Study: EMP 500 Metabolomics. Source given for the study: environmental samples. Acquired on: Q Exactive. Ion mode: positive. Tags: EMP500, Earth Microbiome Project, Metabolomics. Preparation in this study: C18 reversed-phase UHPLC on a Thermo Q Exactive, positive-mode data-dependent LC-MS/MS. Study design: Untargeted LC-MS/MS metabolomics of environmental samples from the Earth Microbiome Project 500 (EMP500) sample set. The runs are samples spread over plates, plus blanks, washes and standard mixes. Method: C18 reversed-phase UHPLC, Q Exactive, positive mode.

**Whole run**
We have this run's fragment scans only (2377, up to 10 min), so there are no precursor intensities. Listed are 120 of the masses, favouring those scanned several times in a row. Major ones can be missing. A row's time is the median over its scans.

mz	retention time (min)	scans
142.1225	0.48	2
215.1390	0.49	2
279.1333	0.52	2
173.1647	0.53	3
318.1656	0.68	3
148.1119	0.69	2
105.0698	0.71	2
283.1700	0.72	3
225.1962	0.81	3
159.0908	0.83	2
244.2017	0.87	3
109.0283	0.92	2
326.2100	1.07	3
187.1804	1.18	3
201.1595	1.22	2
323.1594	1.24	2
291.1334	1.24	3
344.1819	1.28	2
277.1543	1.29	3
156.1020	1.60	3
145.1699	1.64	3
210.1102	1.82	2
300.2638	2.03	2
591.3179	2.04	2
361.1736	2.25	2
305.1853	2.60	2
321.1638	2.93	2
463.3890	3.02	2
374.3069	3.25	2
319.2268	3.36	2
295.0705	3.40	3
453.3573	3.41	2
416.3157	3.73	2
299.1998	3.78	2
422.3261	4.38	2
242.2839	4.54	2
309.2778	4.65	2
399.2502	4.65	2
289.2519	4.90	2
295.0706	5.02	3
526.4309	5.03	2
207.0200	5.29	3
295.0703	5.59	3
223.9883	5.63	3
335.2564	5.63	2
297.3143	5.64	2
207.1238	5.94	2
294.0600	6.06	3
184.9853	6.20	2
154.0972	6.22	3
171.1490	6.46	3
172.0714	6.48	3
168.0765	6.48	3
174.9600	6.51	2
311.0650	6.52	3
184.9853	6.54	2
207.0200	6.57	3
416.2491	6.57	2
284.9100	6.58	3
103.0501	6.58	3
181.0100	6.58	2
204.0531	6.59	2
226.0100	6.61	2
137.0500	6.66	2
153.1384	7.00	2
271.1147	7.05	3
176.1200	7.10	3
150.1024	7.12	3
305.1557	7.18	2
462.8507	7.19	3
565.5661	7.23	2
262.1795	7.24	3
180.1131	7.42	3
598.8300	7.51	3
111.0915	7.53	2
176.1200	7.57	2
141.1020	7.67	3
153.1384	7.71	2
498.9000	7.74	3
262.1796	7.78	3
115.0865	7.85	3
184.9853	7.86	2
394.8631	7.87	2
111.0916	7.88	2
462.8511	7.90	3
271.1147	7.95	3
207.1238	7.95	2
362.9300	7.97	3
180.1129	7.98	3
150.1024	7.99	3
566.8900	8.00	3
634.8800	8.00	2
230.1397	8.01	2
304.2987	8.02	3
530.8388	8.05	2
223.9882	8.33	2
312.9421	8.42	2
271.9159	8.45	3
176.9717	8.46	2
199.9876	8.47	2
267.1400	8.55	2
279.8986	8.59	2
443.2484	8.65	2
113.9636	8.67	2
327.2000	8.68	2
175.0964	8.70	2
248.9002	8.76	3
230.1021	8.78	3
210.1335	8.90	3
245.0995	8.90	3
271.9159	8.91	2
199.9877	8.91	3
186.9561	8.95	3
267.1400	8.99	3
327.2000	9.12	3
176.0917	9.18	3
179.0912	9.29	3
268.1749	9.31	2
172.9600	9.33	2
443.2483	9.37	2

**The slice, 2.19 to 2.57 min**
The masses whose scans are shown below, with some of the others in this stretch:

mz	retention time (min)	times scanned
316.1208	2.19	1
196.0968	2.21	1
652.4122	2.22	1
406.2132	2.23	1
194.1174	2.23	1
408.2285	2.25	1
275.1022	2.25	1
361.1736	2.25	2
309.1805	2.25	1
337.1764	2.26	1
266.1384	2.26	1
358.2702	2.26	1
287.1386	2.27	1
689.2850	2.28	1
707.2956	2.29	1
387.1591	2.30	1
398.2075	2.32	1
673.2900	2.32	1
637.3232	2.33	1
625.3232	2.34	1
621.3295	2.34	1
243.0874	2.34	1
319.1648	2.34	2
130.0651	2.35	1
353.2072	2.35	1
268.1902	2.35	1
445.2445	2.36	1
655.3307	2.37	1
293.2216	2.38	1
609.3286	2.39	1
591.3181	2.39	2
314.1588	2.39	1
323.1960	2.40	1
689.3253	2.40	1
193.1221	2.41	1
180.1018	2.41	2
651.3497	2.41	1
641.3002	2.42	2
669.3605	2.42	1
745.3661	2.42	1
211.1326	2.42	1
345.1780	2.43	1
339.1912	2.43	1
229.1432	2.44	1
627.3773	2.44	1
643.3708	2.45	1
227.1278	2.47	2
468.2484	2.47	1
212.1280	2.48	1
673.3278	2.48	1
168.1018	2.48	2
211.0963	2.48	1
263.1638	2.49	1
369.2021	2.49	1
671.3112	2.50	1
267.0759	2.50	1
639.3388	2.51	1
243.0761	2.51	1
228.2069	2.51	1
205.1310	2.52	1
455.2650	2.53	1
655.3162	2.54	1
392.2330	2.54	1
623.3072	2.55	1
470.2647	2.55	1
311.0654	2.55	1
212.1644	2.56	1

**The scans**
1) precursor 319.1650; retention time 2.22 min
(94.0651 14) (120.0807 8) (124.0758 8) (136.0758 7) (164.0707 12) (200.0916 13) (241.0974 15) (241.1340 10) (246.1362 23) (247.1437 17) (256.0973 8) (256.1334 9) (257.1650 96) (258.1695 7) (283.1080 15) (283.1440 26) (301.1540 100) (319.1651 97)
Likely formula C17H22N2O4 ([M+H]+, ion C17H23N2O4+). Estimated probability 0.88.
Fragment ions:
  319.1651 precursor
  301.1540 C17H21N2O3+ loss of H2O
  283.1440 C17H19N2O2+ loss of 2 H2O
  257.1650 C16H21N2O+ loss of CH2O3
  256.1334 C16H18NO2+ loss of CH5NO2
  256.0973 C15H14NO3+
  247.1437 C14H19N2O2+ loss of C3H4O2
  246.1362 C14H18N2O2+•
  241.1340 C15H17N2O+ loss of C2H6O3
  241.0974 C14H13N2O2+
  200.0916 C9H14NO4+
  164.0707 C9H10NO2+
  136.0758 C8H10NO+
  124.0758 C7H10NO+
  120.0807 C8H10N+
  94.0651 C6H8N+

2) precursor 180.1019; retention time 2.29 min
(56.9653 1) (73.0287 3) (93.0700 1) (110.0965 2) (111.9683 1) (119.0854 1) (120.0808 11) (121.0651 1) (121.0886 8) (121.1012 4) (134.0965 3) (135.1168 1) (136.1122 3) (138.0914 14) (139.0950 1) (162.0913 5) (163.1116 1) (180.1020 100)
Ion formula C10H14NO2+; adduct and structure open. Estimated probability 0.99.
Fragment ions:
  180.1020 precursor
  162.0913 C10H12NO+ loss of H2O
  138.0914 C8H12NO+ loss of C2H2O
  136.1122 C9H14N+ loss of CO2
  134.0965 C9H12N+ loss of CH2O2
  121.1012 C9H13+ loss of CHNO2
  121.0886 C8H11N+•
  121.0651 C8H9O+ loss of C2H5NO
  120.0808 C8H10N+ loss of C2H4O2
  119.0854 C9H11+ loss of CH3NO2
  110.0965 C7H12N+ loss of C3H2O2
  93.0700 C7H9+ loss of C3H5NO2
  73.0287 C3H5O2+

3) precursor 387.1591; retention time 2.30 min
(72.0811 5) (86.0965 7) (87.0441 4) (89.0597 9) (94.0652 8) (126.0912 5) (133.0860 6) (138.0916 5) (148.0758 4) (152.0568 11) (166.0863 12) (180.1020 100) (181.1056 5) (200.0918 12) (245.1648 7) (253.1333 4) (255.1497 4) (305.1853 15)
By mass alone: 138.0916 C8H12NO+, 133.0860 C6H13O3+, 94.0652 C6H8N+, 89.0597 C4H9O2+, 86.0965 C5H12N+, 72.0811 C4H10N+. Tentative formulas, best first: C17H27N2O6S+ 0.13. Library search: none.

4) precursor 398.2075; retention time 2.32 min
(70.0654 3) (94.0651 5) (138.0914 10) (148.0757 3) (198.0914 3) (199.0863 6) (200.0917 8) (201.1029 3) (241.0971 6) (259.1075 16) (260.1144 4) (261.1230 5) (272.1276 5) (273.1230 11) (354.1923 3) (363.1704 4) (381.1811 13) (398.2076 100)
Likely formula C22H27N3O4 ([M+H]+, ion C22H28N3O4+). Estimated probability 0.75.
Fragment ions:
  398.2076 precursor
  381.1811 C22H25N2O4+ loss of NH3
  363.1704 C22H23N2O3+ loss of H2O + NH3
  354.1923 C21H26N2O3+•
  273.1230 C15H17N2O3+
  272.1276 C16H18NO3+
  261.1230 C14H17N2O3+
  260.1144 C14H16N2O3+•
  259.1075 C14H15N2O3+
  241.0971 C14H13N2O2+
  201.1029 C12H13N2O+
  200.0917 C9H14NO4+
  199.0863 C12H11N2O+
  198.0914 C13H12NO+
  148.0757 C9H10NO+
  138.0914 C8H12NO+
  94.0651 C6H8N+
  70.0654 C4H8N+

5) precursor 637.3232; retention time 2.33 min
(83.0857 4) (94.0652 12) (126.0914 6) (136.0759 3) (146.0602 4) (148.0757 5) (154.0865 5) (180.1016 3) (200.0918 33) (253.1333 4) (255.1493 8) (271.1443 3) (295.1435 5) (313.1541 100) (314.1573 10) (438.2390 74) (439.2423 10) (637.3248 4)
By mass alone: 154.0865 C8H12NO2+, 126.0914 C7H12NO+, 94.0652 C6H8N+. Tentative formulas, best first: C34H45N4O8+ 0.12. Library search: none.

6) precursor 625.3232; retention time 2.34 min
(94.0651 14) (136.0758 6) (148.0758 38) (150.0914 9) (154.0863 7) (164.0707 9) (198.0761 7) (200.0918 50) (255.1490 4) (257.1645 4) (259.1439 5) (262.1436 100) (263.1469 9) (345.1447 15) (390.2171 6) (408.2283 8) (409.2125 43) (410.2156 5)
By mass alone: 154.0863 C8H12NO2+, 150.0914 C9H12NO+, 136.0758 C8H10NO+, 94.0651 C6H8N+. Tentative formulas, best first: C33H45N4O8+ 0.15. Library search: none.

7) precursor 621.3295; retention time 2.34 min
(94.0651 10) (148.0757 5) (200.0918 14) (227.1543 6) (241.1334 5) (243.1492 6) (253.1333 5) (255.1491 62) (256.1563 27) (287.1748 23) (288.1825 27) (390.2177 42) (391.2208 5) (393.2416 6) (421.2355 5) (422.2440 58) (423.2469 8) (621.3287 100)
By mass alone: 94.0651 C6H8N+. Formula: undetermined. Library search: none.

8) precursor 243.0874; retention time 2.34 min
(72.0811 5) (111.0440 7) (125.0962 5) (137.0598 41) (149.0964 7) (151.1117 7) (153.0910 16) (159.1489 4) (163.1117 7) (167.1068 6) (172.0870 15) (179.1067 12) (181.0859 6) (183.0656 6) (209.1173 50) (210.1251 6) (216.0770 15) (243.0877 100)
Tentative composition C12H11N4O2+.

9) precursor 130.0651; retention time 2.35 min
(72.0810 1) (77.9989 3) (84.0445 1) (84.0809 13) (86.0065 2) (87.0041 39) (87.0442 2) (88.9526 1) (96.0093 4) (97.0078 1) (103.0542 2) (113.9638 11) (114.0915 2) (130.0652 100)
Tentative composition C9H8N+. This scan alone may not settle the call.

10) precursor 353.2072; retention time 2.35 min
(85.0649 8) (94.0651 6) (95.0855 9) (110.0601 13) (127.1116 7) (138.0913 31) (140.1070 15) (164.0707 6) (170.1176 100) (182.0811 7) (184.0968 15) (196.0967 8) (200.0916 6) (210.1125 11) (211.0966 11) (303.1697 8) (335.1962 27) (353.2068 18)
Likely formula C18H28N2O5 ([M+H]+, ion C18H29N2O5+). This scan alone may not settle the call. Estimated probability 0.71.
Fragment ions:
  353.2068 precursor
  335.1962 C18H27N2O4+ loss of H2O
  303.1697 C17H23N2O3+
  211.0966 C11H15O4+
  210.1125 C11H16NO3+
  200.0916 C9H14NO4+
  196.0967 C10H14NO3+
  184.0968 C9H14NO3+
  182.0811 C9H12NO3+
  170.1176 C9H16NO2+
  164.0707 C9H10NO2+
  140.1070 C8H14NO+
  138.0913 C8H12NO+
  127.1116 C8H15O+
  110.0601 C6H8NO+
  95.0855 C7H11+
  94.0651 C6H8N+
  85.0649 C5H9O+

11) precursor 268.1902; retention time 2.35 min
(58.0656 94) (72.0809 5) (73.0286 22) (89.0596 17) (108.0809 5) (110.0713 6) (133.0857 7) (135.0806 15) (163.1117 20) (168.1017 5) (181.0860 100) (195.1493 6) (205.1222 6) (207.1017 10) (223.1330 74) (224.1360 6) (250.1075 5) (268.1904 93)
Ion formula C15H26NO3+; adduct and structure open. Estimated probability 0.98.
Fragment ions:
  268.1904 precursor
  223.1330 C13H19O3+ loss of C2H7N
  205.1222 C13H17O2+
  181.0860 C10H13O3+ loss of C5H13N
  168.1017 C9H14NO2+
  163.1117 C11H15O+
  135.0806 C9H11O+
  108.0809 C7H10N+
  73.0286 C3H5O2+
  72.0809 C4H10N+
  58.0656 C3H8N+

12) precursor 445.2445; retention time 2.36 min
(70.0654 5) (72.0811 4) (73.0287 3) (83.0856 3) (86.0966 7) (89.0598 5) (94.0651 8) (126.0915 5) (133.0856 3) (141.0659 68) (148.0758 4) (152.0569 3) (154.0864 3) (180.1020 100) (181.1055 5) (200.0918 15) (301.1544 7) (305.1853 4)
By mass alone: 141.0659 C6H9N2O2+, 126.0915 C7H12NO+, 94.0651 C6H8N+, 89.0598 C4H9O2+, 86.0966 C5H12N+. Tentative formulas, best first: C23H33N4O5+ 0.28. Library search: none.

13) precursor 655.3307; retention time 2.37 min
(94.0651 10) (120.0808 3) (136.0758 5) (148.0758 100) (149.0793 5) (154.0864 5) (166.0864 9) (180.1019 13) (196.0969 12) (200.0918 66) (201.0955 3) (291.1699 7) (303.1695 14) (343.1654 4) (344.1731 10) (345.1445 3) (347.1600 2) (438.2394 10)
By mass alone: 154.0864 C8H12NO2+, 94.0651 C6H8N+. Formula: undetermined. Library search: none.

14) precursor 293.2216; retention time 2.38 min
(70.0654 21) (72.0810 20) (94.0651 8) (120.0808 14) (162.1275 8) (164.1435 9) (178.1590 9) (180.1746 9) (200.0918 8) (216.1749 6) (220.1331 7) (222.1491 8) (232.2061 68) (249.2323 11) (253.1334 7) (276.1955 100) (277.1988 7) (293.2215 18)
Likely formula C17H28N2O2 ([M+H]+, ion C17H29N2O2+). Estimated probability 0.82.
Fragment ions:
  293.2215 precursor
  276.1955 C17H26NO2+ loss of NH3
  249.2323 C16H29N2+ loss of CO2
  232.2061 C16H26N+ loss of CH3NO2
  222.1491 C13H20NO2+ loss of C4H9N
  220.1331 C13H18NO2+ loss of C4H11N
  216.1749 C15H22N+ loss of C2H7NO2
  180.1746 C12H22N+
  178.1590 C12H20N+
  164.1435 C11H18N+
  162.1275 C11H16N+
  120.0808 C8H10N+
  94.0651 C6H8N+
  72.0810 C4H10N+
  70.0654 C4H8N+

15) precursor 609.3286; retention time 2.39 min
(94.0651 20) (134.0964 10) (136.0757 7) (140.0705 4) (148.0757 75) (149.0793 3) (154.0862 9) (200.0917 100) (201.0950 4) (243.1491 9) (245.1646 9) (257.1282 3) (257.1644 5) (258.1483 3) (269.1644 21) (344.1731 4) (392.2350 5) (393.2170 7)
Tentative composition C33H45N4O7+. This ion alone may not settle the call. Estimated probability 0.82.
Fragment ions:
  393.2170 C24H29N2O3+
  269.1644 C17H21N2O+
  257.1644 C16H21N2O+
  245.1646 C15H21N2O+
  243.1491 C15H19N2O+
  200.0917 C9H14NO4+
  154.0862 C8H12NO2+
  148.0757 C9H10NO+
  136.0757 C8H10NO+
  134.0964 C9H12N+
  94.0651 C6H8N+

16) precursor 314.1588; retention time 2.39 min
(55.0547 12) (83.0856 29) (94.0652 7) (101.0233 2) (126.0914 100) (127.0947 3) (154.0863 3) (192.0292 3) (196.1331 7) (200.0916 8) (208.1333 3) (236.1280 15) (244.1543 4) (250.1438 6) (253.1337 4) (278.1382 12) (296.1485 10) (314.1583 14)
Ion formula C15H24NO6+; adduct and structure open. Estimated probability 0.97. Class: Carboxylic acids and derivatives.
Fragment ions:
  314.1583 precursor
  296.1485 C15H22NO5+ loss of H2O
  278.1382 C15H20NO4+ loss of 2 H2O
  250.1438 C14H20NO3+ loss of CH2O2 + H2O
  244.1543 C12H22NO4+ loss of C3H2O2
  236.1280 C13H18NO3+ loss of C2H6O3
  200.0916 C9H14NO4+
  196.1331 C11H18NO2+
  126.0914 C7H12NO+
  94.0652 C6H8N+
  83.0856 C6H11+
  55.0547 C4H7+

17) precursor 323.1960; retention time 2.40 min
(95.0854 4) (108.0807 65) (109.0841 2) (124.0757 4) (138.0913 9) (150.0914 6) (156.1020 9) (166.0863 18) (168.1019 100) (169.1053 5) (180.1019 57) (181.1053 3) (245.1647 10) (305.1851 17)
Tentative composition C17H27N2O4+. Estimated probability 0.64.
Fragment ions:
  305.1851 C17H25N2O3+ loss of H2O
  245.1647 C15H21N2O+ loss of C2H6O3
  180.1019 C10H14NO2+
  168.1019 C9H14NO2+
  166.0863 C9H12NO2+
  156.1020 C8H14NO2+
  150.0914 C9H12NO+
  138.0913 C8H12NO+
  124.0757 C7H10NO+
  108.0807 C7H10N+

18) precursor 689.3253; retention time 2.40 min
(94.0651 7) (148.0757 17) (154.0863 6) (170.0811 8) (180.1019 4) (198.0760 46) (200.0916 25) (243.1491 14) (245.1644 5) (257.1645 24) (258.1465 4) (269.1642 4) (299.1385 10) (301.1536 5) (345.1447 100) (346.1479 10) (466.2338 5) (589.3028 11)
By mass alone: 154.0863 C8H12NO2+, 94.0651 C6H8N+. Formula: undetermined. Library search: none.

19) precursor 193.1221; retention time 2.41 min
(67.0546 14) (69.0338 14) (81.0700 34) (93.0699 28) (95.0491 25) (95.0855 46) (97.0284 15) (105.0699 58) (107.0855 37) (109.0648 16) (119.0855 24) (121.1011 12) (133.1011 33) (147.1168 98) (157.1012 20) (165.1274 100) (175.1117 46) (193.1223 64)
Ion formula C12H17O2+; adduct and structure open. Estimated probability 1.00.
Fragment ions:
  193.1223 precursor
  175.1117 C12H15O+ loss of H2O
  165.1274 C11H17O+ loss of CO
  157.1012 C12H13+ loss of 2 H2O
  147.1168 C11H15+ loss of CH2O2
  133.1011 C10H13+ loss of C2H4O2
  121.1011 C9H13+ loss of C3H4O2
  119.0855 C9H11+ loss of C3H6O2
  109.0648 C7H9O+ loss of C5H8O
  107.0855 C8H11+ loss of C4H6O2
  105.0699 C8H9+ loss of C4H8O2
  97.0284 C5H5O2+ loss of C7H12
  95.0855 C7H11+ loss of C5H6O2
  95.0491 C6H7O+ loss of C6H10O
  93.0699 C7H9+
  81.0700 C6H9+
  69.0338 C4H5O+
  67.0546 C5H7+

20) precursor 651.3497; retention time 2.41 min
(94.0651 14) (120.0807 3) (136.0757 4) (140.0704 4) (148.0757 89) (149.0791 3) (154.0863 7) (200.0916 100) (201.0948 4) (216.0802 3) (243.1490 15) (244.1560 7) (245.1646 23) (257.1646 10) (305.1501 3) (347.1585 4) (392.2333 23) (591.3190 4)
Likely formula C34H46N6O7 ([M+H]+, ion C34H47N6O7+). This scan alone may not settle the call. Estimated probability 0.74.
Fragment ions:
  392.2333 C24H30N3O2+
  257.1646 C16H21N2O+
  245.1646 C15H21N2O+
  244.1560 C13H18N5+
  243.1490 C15H19N2O+
  200.0916 C9H14NO4+
  154.0863 C8H12NO2+
  148.0757 C9H10NO+
  136.0757 C8H10NO+
  94.0651 C6H8N+

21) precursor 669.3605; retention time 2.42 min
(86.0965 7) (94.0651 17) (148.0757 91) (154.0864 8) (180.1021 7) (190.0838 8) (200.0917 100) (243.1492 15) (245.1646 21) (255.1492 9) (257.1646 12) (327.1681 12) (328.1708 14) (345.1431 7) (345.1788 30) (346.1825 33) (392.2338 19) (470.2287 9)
Tentative composition C34H49N6O8+. This ion alone may not settle the call. Estimated probability 0.53.
Fragment ions:
  470.2287 C25H32N3O6+
  392.2338 C24H30N3O2+
  257.1646 C16H21N2O+
  255.1492 C16H19N2O+
  245.1646 C15H21N2O+
  243.1492 C15H19N2O+
  200.0917 C9H14NO4+
  180.1021 C10H14NO2+
  154.0864 C8H12NO2+
  148.0757 C9H10NO+
  94.0651 C6H8N+
  86.0965 C5H12N+

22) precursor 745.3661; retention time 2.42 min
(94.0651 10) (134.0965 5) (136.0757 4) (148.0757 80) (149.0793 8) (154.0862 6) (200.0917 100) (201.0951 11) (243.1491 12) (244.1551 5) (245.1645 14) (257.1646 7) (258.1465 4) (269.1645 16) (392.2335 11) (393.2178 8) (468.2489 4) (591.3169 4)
By mass alone: 154.0862 C8H12NO2+, 94.0651 C6H8N+. Formula: undetermined. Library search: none.

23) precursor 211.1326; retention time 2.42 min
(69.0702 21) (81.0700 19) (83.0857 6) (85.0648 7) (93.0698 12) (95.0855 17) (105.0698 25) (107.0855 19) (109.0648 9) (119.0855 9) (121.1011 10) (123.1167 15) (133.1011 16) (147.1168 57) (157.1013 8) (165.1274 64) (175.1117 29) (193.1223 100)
Ion formula C12H19O3+; adduct and structure open. Estimated probability 1.00.
Fragment ions:
  193.1223 C12H17O2+ loss of H2O
  175.1117 C12H15O+ loss of 2 H2O
  165.1274 C11H17O+ loss of CH2O2
  157.1013 C12H13+ loss of 3 H2O
  147.1168 C11H15+ loss of CH2O2 + H2O
  133.1011 C10H13+ loss of C2H6O3
  123.1167 C9H15+ loss of C3H4O3
  121.1011 C9H13+ loss of C3H6O3
  119.0855 C9H11+ loss of C3H8O3
  109.0648 C7H9O+
  107.0855 C8H11+
  105.0698 C8H9+
  95.0855 C7H11+
  93.0698 C7H9+
  85.0648 C5H9O+
  83.0857 C6H11+
  81.0700 C6H9+
  69.0702 C5H9+

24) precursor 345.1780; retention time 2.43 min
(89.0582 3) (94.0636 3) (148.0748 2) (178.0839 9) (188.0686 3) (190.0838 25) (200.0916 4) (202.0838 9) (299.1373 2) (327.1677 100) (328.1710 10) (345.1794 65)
Precursor loses H2O to 327.1677. Tentative formulas, best first: C17H26N2NaO4+ 0.19. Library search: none.

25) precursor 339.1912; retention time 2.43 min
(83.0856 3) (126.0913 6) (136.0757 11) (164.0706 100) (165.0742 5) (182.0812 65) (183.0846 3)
Tentative composition C20H28NaO3+. This ion alone may not settle the call. Some main peaks are unassigned, so the spectrum may be mixed.

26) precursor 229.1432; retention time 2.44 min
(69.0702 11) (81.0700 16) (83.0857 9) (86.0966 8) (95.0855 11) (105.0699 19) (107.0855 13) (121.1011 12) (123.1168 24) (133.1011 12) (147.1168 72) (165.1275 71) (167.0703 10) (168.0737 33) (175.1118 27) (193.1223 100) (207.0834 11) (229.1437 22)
Likely the lipid FA 12:2;O2 (C12H20O4, [M+H]+). Estimated probability 0.73.
Fragment ions:
  229.1437 precursor
  193.1223 C12H17O2+ loss of 2 H2O
  175.1118 C12H15O+ loss of 3 H2O
  167.0703 C9H11O3+
  165.1275 C11H17O+ loss of CH2O2 + H2O
  147.1168 C11H15+
  133.1011 C10H13+
  123.1168 C9H15+
  121.1011 C9H13+
  107.0855 C8H11+
  105.0699 C8H9+
  95.0855 C7H11+
  83.0857 C6H11+
  81.0700 C6H9+
  69.0702 C5H9+

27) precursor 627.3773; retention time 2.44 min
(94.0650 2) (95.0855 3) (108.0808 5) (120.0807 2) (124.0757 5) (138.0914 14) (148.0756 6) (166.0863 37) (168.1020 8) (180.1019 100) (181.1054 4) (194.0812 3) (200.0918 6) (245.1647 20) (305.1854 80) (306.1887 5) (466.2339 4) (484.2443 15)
By mass alone: 138.0914 C8H12NO+, 108.0808 C7H10N+. Formula: undetermined. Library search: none.

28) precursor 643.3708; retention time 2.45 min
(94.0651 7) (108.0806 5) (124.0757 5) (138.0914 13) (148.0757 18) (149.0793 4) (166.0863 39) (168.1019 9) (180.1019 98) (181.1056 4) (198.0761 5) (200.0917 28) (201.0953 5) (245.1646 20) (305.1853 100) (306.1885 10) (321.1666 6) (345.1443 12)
By mass alone: 138.0914 C8H12NO+, 124.0757 C7H10NO+, 94.0651 C6H8N+. Formula: undetermined. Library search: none.

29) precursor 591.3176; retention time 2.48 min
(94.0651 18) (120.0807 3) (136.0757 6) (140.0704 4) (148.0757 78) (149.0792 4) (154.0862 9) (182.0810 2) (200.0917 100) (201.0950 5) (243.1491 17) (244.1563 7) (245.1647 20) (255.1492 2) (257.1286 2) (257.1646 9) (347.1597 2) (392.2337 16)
Likely formula C33H42N4O6 ([M+H]+, ion C33H43N4O6+). Estimated probability 0.71. Class: Tetrapyrroles and derivatives.
Fragment ions:
  392.2337 C24H30N3O2+
  257.1646 C16H21N2O+
  245.1647 C15H21N2O+
  243.1491 C15H19N2O+
  200.0917 C9H14NO4+
  154.0862 C8H12NO2+
  148.0757 C9H10NO+
  140.0704 C7H10NO2+
  136.0757 C8H10NO+
  94.0651 C6H8N+

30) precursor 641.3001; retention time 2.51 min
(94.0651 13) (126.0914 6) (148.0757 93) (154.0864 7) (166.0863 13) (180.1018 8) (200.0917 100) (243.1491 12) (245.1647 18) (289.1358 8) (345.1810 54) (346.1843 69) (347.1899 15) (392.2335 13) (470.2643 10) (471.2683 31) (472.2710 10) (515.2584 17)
By mass alone: 154.0864 C8H12NO2+, 126.0914 C7H12NO+, 94.0651 C6H8N+. Formula: undetermined. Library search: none.

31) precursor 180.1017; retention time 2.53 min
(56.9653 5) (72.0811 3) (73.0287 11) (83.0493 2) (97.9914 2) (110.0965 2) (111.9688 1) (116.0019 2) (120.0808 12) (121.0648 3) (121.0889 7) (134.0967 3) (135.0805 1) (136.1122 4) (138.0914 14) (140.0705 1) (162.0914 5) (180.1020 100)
Ion formula C10H14NO2+; adduct and structure open. May be an in-source fragment. Estimated probability 0.99.
Fragment ions:
  180.1020 precursor
  162.0914 C10H12NO+ loss of H2O
  140.0705 C7H10NO2+ loss of C3H4
  138.0914 C8H12NO+ loss of C2H2O
  136.1122 C9H14N+ loss of CO2
  135.0805 C9H11O+ loss of CH3NO
  134.0967 C9H12N+ loss of CH2O2
  121.0889 C8H11N+•
  121.0648 C8H9O+ loss of C2H5NO
  120.0808 C8H10N+ loss of C2H4O2
  110.0965 C7H12N+ loss of C3H2O2
  83.0493 C5H7O+ loss of C5H7NO
  73.0287 C3H5O2+
  72.0811 C4H10N+

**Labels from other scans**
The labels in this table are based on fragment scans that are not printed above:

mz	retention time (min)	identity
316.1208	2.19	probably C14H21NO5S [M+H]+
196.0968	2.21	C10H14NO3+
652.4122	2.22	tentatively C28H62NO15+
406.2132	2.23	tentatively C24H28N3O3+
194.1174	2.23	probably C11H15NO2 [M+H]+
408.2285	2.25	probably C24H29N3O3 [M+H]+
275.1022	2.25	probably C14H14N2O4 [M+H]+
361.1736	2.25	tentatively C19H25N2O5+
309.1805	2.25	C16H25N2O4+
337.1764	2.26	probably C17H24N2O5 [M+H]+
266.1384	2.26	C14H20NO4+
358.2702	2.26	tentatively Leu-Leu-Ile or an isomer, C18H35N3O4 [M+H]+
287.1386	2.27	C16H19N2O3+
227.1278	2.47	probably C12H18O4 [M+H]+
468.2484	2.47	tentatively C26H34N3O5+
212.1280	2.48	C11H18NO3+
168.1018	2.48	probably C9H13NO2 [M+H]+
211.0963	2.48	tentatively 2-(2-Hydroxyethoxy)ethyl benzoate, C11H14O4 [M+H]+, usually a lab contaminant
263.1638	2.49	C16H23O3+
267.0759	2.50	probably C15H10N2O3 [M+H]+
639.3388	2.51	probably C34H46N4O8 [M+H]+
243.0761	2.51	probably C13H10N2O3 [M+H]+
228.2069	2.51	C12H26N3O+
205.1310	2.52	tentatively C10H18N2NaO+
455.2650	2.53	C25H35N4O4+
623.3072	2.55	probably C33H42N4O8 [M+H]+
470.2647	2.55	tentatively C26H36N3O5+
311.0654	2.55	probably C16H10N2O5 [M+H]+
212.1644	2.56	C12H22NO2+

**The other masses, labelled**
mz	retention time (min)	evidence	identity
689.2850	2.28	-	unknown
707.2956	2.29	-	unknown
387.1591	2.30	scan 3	unknown
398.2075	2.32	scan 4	probably C22H27N3O4 [M+H]+
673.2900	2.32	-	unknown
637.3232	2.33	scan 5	unknown
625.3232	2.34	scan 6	unknown
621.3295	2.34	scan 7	unknown
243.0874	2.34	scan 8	tentatively C12H11N4O2+
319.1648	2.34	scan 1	probably C17H22N2O4 [M+H]+
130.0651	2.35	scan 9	tentatively C9H8N+
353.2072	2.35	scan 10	probably C18H28N2O5 [M+H]+
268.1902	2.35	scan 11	C15H26NO3+
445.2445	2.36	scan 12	unknown
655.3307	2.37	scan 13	unknown
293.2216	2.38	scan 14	probably C17H28N2O2 [M+H]+
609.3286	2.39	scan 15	tentatively C33H45N4O7+
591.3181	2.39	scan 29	probably C33H42N4O6 [M+H]+
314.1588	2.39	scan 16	C15H24NO6+
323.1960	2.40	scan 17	tentatively C17H27N2O4+
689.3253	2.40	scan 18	unknown
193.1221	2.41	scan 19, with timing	probably [M+H-2H2O]+ of the molecule that gives 229.1432 (likely FA 12:2;O2)
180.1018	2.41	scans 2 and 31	C10H14NO2+
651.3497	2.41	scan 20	probably C34H46N6O7 [M+H]+
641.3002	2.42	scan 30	unknown
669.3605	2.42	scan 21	tentatively C34H49N6O8+
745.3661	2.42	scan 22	unknown
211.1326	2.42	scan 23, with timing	probably [M+H-H2O]+ of the molecule that gives 229.1432 (likely FA 12:2;O2)
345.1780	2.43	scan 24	unknown
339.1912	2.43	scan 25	tentatively C20H28NaO3+ (the spectrum may be mixed)
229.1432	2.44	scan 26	likely FA 12:2;O2, C12H20O4 [M+H]+
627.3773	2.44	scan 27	unknown
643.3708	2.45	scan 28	unknown
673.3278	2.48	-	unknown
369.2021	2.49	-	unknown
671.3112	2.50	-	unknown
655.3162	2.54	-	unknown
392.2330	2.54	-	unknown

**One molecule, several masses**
- At 2.44 min, 3 masses probably come from one molecule, likely FA 12:2;O2 (C12H20O4): 229.1432 [M+H]+, 211.1326 [M+H-H2O]+ and 193.1221 [M+H-2H2O]+.